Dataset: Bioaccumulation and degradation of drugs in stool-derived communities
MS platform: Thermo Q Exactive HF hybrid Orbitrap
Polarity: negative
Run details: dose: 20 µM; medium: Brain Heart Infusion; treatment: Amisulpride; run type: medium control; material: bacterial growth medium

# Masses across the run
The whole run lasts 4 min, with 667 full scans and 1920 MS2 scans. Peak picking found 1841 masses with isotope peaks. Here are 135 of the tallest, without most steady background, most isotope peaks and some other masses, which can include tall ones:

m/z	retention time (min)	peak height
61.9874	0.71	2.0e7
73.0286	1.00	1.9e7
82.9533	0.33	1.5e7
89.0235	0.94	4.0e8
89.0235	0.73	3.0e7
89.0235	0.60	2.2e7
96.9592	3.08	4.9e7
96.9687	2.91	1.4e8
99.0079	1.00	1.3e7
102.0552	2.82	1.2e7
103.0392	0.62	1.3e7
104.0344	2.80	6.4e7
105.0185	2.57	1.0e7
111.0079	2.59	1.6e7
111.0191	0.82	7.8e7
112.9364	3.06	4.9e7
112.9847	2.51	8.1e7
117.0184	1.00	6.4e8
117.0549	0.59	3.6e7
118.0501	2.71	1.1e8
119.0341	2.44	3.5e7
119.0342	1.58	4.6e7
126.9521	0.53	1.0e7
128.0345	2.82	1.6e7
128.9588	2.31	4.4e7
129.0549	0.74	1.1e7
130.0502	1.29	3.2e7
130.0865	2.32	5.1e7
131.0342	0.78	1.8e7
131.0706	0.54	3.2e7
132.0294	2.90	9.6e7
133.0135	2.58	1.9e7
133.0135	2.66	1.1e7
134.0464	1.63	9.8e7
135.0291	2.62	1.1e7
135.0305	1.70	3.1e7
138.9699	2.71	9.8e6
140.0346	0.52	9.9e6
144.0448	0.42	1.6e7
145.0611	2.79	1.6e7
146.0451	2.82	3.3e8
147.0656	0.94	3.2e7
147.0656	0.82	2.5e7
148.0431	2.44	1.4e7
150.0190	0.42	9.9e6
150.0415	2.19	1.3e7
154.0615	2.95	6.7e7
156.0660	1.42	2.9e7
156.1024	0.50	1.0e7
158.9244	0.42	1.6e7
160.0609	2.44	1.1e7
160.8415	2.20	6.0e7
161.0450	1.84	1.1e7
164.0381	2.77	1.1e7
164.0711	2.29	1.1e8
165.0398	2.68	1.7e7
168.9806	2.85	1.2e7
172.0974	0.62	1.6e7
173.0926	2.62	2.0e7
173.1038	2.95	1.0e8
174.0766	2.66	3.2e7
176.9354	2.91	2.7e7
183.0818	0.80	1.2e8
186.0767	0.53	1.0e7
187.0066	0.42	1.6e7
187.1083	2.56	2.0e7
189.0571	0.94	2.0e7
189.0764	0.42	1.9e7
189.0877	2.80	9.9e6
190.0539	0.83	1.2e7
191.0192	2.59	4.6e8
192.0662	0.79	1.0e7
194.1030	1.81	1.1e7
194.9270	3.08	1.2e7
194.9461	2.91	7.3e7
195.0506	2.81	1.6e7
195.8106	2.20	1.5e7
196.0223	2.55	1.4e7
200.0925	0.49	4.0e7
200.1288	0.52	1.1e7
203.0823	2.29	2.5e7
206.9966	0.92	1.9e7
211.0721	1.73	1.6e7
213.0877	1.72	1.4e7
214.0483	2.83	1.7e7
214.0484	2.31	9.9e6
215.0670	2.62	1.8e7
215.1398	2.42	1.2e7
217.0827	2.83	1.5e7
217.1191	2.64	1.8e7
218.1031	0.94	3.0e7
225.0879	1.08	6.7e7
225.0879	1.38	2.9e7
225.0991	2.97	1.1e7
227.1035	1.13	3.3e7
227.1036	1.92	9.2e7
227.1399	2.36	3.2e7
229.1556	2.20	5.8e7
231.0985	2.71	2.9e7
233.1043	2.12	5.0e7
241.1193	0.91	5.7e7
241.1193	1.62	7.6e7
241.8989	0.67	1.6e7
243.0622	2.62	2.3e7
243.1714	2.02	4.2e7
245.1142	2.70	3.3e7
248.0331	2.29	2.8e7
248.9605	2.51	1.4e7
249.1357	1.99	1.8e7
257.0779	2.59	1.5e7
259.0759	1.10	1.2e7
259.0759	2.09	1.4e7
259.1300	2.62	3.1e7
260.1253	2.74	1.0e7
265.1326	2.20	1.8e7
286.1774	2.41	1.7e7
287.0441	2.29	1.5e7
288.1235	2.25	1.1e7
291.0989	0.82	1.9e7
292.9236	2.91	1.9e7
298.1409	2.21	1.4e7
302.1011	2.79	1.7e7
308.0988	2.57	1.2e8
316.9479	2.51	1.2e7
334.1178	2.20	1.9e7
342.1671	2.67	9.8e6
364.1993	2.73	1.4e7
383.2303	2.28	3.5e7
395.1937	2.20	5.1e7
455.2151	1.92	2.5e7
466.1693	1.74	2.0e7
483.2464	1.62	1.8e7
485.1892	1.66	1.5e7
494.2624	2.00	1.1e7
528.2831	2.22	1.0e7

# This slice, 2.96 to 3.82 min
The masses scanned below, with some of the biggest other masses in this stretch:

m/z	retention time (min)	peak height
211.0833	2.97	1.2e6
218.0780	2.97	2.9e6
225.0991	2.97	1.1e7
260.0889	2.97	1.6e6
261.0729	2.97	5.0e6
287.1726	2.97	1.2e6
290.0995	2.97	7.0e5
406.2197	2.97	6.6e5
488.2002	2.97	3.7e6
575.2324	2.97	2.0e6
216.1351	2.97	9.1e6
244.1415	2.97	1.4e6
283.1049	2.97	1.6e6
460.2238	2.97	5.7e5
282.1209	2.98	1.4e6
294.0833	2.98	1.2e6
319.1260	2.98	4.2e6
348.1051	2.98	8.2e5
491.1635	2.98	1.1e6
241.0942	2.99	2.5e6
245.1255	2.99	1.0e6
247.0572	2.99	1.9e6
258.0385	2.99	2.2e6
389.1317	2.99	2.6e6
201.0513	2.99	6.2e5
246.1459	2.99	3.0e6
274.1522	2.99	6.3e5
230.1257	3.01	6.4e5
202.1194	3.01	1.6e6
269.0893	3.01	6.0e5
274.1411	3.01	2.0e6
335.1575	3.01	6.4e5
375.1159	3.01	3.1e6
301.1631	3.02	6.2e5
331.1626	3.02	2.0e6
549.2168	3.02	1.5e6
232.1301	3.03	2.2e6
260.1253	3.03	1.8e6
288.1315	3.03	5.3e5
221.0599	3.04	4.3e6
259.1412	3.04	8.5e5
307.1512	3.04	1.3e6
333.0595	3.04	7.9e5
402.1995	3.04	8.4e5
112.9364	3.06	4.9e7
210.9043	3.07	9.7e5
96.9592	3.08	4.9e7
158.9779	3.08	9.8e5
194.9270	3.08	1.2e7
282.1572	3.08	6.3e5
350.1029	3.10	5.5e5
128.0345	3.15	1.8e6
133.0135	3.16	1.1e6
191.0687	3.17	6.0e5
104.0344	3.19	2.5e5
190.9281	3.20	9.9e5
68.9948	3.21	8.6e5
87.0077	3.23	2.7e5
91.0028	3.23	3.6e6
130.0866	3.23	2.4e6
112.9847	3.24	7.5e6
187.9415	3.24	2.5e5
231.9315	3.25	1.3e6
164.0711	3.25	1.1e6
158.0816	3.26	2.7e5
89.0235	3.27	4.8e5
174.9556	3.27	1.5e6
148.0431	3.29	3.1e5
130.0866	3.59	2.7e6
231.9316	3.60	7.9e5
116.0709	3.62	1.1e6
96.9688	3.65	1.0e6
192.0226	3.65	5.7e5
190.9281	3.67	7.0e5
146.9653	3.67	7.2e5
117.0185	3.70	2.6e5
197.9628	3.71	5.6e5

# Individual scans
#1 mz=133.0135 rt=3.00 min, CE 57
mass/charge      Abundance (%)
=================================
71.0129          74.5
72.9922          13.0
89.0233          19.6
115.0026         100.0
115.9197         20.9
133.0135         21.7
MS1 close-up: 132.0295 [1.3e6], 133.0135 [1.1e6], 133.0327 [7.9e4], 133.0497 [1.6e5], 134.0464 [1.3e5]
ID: The ion is C4H5O5-.
Fragment ions: 133.0135 precursor | 115.0026 C4H3O4- loss of H2O | 89.0233 C3H5O3- loss of CO2 | 72.9922 C2HO3- loss of C2H4O2 | 71.0129 C3H3O2- loss of CH2O3

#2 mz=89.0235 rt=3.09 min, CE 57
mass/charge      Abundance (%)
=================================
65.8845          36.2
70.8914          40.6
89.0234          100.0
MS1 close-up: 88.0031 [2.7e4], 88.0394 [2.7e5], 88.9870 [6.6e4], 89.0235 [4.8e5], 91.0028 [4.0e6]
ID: Ion formula probably C3H5O3-. This ion alone may not settle the call.

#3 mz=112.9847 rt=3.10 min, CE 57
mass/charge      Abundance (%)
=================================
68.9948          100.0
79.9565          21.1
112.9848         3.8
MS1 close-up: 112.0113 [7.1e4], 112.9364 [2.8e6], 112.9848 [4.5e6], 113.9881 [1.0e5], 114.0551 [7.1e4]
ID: Likely Trifluoroacetic acid, O=C(O)C(F)(F)F (C2HF3O2, [M-H]-). Class: Carboxylic acids and derivatives.
Structure candidates for C2HF3O2 [M-H]-, most likely first: Trifluoroacetic acid, O=C(O)C(F)(F)F 0.80 | something else 0.20
Fragment ions: 112.9848 precursor | 68.9948 CF3- loss of CO2

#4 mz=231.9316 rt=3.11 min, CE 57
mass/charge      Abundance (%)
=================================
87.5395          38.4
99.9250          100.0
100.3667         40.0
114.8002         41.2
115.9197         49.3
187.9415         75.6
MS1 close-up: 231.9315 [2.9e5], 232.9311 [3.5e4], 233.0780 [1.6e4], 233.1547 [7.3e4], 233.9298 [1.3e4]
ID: Likely inorganic or metal-containing ion. This scan alone may not settle the call.

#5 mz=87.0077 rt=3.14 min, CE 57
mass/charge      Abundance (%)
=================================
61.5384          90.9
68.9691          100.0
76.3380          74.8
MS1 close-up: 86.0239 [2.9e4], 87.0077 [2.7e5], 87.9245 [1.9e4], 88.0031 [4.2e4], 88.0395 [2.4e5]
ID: The ion is C3H3O3-. This ion alone may not settle the call. Much of the strong signal is not assigned to this ion.

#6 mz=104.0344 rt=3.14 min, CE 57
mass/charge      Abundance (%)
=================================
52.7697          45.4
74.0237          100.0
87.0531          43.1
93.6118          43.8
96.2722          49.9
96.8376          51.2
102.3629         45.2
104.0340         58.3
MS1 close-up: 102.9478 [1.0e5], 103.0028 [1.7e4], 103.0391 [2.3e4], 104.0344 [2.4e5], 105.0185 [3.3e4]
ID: The ion is C3H6NO3-. This scan alone may not settle the call. Much of the strong signal is not assigned to this ion.

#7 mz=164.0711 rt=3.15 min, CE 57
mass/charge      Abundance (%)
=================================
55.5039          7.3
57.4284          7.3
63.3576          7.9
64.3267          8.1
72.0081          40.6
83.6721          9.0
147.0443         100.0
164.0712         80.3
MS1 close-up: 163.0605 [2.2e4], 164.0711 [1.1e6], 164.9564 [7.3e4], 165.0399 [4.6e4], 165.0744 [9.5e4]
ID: Best structure, with high confidence: Phenylalanine, NC(Cc1ccccc1)C(=O)O (C9H11NO2, [M-H]-). Class: Carboxylic acids and derivatives.
Structure candidates for C9H11NO2 [M-H]-, most likely first: Phenylalanine, NC(Cc1ccccc1)C(=O)O 0.97 | something else 0.03
Fragment ions: 164.0712 precursor | 147.0443 C9H7O2- loss of NH3 | 72.0081 C2H2NO2- loss of C7H8

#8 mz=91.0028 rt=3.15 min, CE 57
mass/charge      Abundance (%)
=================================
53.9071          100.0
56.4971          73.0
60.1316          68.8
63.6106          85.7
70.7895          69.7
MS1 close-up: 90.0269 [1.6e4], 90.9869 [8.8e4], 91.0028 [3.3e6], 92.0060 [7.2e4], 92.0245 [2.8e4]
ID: Ion formula probably C2H3O4-. Possibly formed in the source. Much of the strong signal is not assigned to this ion.

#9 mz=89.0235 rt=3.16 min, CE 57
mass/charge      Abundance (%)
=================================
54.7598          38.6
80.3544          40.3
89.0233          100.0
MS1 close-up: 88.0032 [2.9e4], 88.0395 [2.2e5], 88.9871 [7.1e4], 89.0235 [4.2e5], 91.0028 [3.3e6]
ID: Ion formula probably C3H5O3-. Possibly formed in the source.

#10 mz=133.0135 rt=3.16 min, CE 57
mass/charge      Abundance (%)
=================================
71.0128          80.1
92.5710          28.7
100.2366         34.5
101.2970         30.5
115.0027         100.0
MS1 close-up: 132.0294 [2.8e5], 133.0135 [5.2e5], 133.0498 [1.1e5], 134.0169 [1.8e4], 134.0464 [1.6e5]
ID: The ion is C4H5O5-.
Fragment ions: 115.0027 C4H3O4- loss of H2O | 71.0128 C3H3O2- loss of CH2O3

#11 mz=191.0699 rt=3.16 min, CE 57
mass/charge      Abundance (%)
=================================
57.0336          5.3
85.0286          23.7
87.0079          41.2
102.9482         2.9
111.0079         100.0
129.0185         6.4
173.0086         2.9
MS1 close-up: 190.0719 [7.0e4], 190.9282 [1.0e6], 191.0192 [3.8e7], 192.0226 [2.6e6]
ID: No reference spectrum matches. Formula candidates: C11H11O3-, score 0.81. If right, neutral C11H12O3, [M-H]-. Assuming C11H11O3-: fragments: 111.0079 C5H3O3-, 87.0079 C3H3O3-, 85.0286 C4H5O2-, 57.0336 C3H5O-. The spectrum may be mixed.

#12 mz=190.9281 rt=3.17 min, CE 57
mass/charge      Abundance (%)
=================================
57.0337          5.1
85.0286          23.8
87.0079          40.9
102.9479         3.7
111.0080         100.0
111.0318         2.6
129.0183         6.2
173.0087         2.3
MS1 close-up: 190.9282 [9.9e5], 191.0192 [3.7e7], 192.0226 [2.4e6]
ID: Likely inorganic or metal-containing ion. This scan alone may not settle the call. The spectrum may be mixed.

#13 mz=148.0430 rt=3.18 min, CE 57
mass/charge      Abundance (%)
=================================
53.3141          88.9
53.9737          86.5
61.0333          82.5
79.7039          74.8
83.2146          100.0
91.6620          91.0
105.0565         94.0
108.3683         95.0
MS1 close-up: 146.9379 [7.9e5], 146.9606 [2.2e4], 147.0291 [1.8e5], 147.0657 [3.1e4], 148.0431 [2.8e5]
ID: Ion formula probably C5H10NO2S-. Much of the strong signal is not assigned to this ion.

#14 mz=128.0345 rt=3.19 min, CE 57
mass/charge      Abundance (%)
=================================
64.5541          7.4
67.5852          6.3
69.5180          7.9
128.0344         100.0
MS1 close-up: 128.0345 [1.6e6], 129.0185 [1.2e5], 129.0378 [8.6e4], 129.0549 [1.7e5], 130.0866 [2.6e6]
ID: Ion formula probably C5H6NO3-. This scan alone may not settle the call.

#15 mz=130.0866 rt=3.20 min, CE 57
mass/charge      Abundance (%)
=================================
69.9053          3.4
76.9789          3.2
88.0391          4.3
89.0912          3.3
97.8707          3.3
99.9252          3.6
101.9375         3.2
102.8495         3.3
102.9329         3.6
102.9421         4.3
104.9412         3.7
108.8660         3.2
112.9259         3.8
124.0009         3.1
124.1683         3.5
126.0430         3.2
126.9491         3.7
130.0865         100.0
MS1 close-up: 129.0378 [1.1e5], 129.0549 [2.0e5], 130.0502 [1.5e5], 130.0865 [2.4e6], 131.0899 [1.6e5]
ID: Ion formula probably C6H12NO2-. This scan alone may not settle the call.

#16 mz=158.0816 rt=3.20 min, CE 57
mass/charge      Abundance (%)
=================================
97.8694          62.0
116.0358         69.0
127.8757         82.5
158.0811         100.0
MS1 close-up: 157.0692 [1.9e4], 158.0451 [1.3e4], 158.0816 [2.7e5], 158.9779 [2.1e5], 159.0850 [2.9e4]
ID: Ion formula probably C7H12NO3-. This scan alone may not settle the call.

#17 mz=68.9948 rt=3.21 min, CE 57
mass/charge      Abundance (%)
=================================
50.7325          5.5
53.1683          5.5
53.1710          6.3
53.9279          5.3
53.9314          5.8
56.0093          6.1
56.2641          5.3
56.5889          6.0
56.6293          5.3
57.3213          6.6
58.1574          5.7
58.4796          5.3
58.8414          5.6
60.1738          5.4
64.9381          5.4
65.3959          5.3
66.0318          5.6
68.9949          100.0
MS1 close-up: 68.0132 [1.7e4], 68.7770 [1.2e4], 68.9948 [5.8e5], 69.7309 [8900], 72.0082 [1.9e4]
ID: Likely inorganic or metal-containing ion.

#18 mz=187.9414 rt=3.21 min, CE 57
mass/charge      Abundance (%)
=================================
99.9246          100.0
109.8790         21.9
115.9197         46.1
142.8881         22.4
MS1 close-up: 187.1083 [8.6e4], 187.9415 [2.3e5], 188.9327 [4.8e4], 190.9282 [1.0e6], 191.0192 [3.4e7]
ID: Likely inorganic or metal-containing ion.

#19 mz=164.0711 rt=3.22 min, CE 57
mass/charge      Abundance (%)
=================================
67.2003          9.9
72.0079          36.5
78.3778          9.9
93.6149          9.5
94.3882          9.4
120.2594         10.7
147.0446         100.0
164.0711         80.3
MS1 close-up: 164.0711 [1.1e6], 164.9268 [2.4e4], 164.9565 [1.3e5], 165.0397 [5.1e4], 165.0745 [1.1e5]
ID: Best structure, with high confidence: Phenylalanine, NC(Cc1ccccc1)C(=O)O (C9H11NO2, [M-H]-). Class: Carboxylic acids and derivatives.
Structure candidates for C9H11NO2 [M-H]-, most likely first: Phenylalanine, NC(Cc1ccccc1)C(=O)O 0.97 | something else 0.03
Fragment ions: 164.0711 precursor | 147.0446 C9H7O2- loss of NH3 | 72.0079 C2H2NO2- loss of C7H8

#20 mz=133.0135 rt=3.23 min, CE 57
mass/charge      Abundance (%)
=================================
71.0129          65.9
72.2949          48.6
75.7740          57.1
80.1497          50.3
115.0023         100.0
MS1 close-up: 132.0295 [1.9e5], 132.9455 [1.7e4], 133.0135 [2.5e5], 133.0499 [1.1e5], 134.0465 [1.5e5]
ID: The ion is C4H5O5-.
Fragment ions: 115.0023 C4H3O4- loss of H2O | 71.0129 C3H3O2- loss of CH2O3

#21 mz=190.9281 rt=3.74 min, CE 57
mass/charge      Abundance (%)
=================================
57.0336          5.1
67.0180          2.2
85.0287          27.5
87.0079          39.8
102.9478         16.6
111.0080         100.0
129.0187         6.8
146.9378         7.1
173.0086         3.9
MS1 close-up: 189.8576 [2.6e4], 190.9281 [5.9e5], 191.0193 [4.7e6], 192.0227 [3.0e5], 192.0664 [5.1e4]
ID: Likely inorganic or metal-containing ion. This scan alone may not settle the call. The spectrum may be mixed.

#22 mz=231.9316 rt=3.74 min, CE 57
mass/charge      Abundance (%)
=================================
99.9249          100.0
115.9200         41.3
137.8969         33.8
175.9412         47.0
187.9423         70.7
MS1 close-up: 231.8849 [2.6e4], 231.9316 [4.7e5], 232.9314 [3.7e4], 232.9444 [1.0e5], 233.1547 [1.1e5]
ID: Likely inorganic or metal-containing ion.

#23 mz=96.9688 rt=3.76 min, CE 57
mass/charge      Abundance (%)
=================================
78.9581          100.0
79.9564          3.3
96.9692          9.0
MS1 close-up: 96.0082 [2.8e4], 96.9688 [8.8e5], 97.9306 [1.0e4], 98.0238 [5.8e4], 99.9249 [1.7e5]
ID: Ion formula probably CH2ClO3-. This scan alone may not settle the call.
Fragment ions: 96.9692 precursor | 78.9581 CClO2- loss of H2O

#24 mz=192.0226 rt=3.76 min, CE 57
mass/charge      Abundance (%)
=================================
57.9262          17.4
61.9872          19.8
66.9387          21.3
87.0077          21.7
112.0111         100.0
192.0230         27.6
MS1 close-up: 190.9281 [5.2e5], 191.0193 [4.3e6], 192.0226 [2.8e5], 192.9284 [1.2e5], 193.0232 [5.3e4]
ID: Ion formula probably C6H7O7-. What was isolated is the M+1 isotope of that ion.

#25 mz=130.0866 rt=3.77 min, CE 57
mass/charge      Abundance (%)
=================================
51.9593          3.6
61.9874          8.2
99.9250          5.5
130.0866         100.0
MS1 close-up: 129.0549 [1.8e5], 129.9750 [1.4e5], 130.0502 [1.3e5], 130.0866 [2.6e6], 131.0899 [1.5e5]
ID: Ion formula probably C6H12NO2-.

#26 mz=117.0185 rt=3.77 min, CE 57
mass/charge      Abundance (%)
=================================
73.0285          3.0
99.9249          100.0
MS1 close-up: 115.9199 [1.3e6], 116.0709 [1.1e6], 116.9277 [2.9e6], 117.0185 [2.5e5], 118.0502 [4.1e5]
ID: The ion is C4H5O4-. The spectrum may be mixed.

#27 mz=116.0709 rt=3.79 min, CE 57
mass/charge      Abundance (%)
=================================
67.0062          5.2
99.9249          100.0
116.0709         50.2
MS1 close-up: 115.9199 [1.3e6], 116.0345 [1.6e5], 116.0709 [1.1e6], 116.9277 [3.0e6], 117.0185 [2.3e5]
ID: The ion is C5H10NO2-. This scan alone may not settle the call. The spectrum may be mixed.

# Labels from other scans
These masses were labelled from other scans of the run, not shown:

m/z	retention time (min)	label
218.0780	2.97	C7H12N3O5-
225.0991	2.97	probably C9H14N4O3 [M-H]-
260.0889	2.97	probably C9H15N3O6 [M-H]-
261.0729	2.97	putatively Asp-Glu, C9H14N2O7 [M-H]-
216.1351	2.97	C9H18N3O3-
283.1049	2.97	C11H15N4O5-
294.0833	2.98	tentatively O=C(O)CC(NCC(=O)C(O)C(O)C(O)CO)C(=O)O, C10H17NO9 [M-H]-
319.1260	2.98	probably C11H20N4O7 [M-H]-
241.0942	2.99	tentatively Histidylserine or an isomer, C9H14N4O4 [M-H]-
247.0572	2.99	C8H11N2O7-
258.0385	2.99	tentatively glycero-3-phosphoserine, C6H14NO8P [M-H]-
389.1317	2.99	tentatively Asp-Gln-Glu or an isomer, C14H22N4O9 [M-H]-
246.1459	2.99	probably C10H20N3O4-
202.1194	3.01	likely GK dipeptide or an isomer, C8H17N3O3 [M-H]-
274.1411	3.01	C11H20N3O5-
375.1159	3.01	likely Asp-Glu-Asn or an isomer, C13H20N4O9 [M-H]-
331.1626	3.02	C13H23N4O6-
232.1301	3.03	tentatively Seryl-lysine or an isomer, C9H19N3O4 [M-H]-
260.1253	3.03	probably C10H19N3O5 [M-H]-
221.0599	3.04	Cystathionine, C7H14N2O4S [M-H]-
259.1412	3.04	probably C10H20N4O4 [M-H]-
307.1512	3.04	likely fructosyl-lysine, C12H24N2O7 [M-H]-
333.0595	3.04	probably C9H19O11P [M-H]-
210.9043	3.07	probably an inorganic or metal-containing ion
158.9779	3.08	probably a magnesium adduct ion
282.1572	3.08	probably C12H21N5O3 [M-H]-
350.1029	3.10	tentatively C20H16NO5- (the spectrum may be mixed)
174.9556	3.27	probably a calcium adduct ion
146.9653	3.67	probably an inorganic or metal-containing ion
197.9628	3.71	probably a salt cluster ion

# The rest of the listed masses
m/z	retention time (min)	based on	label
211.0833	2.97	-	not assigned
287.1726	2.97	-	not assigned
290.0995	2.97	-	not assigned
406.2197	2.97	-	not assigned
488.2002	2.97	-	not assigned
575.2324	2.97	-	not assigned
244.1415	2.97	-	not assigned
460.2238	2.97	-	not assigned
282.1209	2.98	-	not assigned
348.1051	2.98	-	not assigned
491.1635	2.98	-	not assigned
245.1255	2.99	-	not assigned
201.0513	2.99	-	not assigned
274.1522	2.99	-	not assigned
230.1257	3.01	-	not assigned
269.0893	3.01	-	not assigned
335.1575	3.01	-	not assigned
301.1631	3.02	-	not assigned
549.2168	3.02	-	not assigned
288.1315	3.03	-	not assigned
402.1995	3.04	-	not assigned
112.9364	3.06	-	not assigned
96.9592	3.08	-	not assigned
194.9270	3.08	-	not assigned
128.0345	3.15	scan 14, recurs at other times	tentatively C5H6NO3- (perhaps background, or a peak's tail)
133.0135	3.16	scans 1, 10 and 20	C4H5O5-
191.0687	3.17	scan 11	not assigned
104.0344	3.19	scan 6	probably C3H6NO3- (the spectrum may be mixed)
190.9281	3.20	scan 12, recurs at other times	probably an inorganic or metal-containing ion (perhaps background, or a peak's tail)
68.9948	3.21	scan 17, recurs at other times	probably an inorganic or metal-containing ion (perhaps background, or a peak's tail)
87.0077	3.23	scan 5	probably C3H3O3- (the spectrum may be mixed)
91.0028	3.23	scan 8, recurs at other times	tentatively C2H3O4- (the spectrum may be mixed) (perhaps background, or a peak's tail)
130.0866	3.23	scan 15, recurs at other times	tentatively C6H12NO2- (perhaps background, or a peak's tail)
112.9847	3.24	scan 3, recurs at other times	likely Trifluoroacetic acid, C2HF3O2 [M-H]-, usually a lab contaminant (perhaps background, or a peak's tail)
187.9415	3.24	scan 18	probably an inorganic or metal-containing ion
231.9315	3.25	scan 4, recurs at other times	probably an inorganic or metal-containing ion (perhaps background, or a peak's tail)
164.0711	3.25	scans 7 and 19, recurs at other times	Phenylalanine, C9H11NO2 [M-H]- (perhaps background, or a peak's tail)
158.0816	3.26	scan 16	tentatively C7H12NO3-
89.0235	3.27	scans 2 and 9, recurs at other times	tentatively C3H5O3- (perhaps background, or a peak's tail)
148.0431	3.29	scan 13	tentatively C5H10NO2S- (the spectrum may be mixed)
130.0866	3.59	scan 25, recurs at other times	tentatively C6H12NO2- (perhaps background, or a peak's tail)
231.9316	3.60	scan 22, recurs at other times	probably an inorganic or metal-containing ion (perhaps background, or a peak's tail)
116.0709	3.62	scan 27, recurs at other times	probably C5H10NO2- (the spectrum may be mixed) (perhaps background, or a peak's tail)
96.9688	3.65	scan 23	tentatively CH2ClO3-
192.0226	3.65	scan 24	perhaps an isotope peak of C6H7O7-
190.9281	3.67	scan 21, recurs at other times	probably an inorganic or metal-containing ion (perhaps background, or a peak's tail)
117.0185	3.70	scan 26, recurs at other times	probably C4H5O4- (the spectrum may be mixed) (perhaps background, or a peak's tail)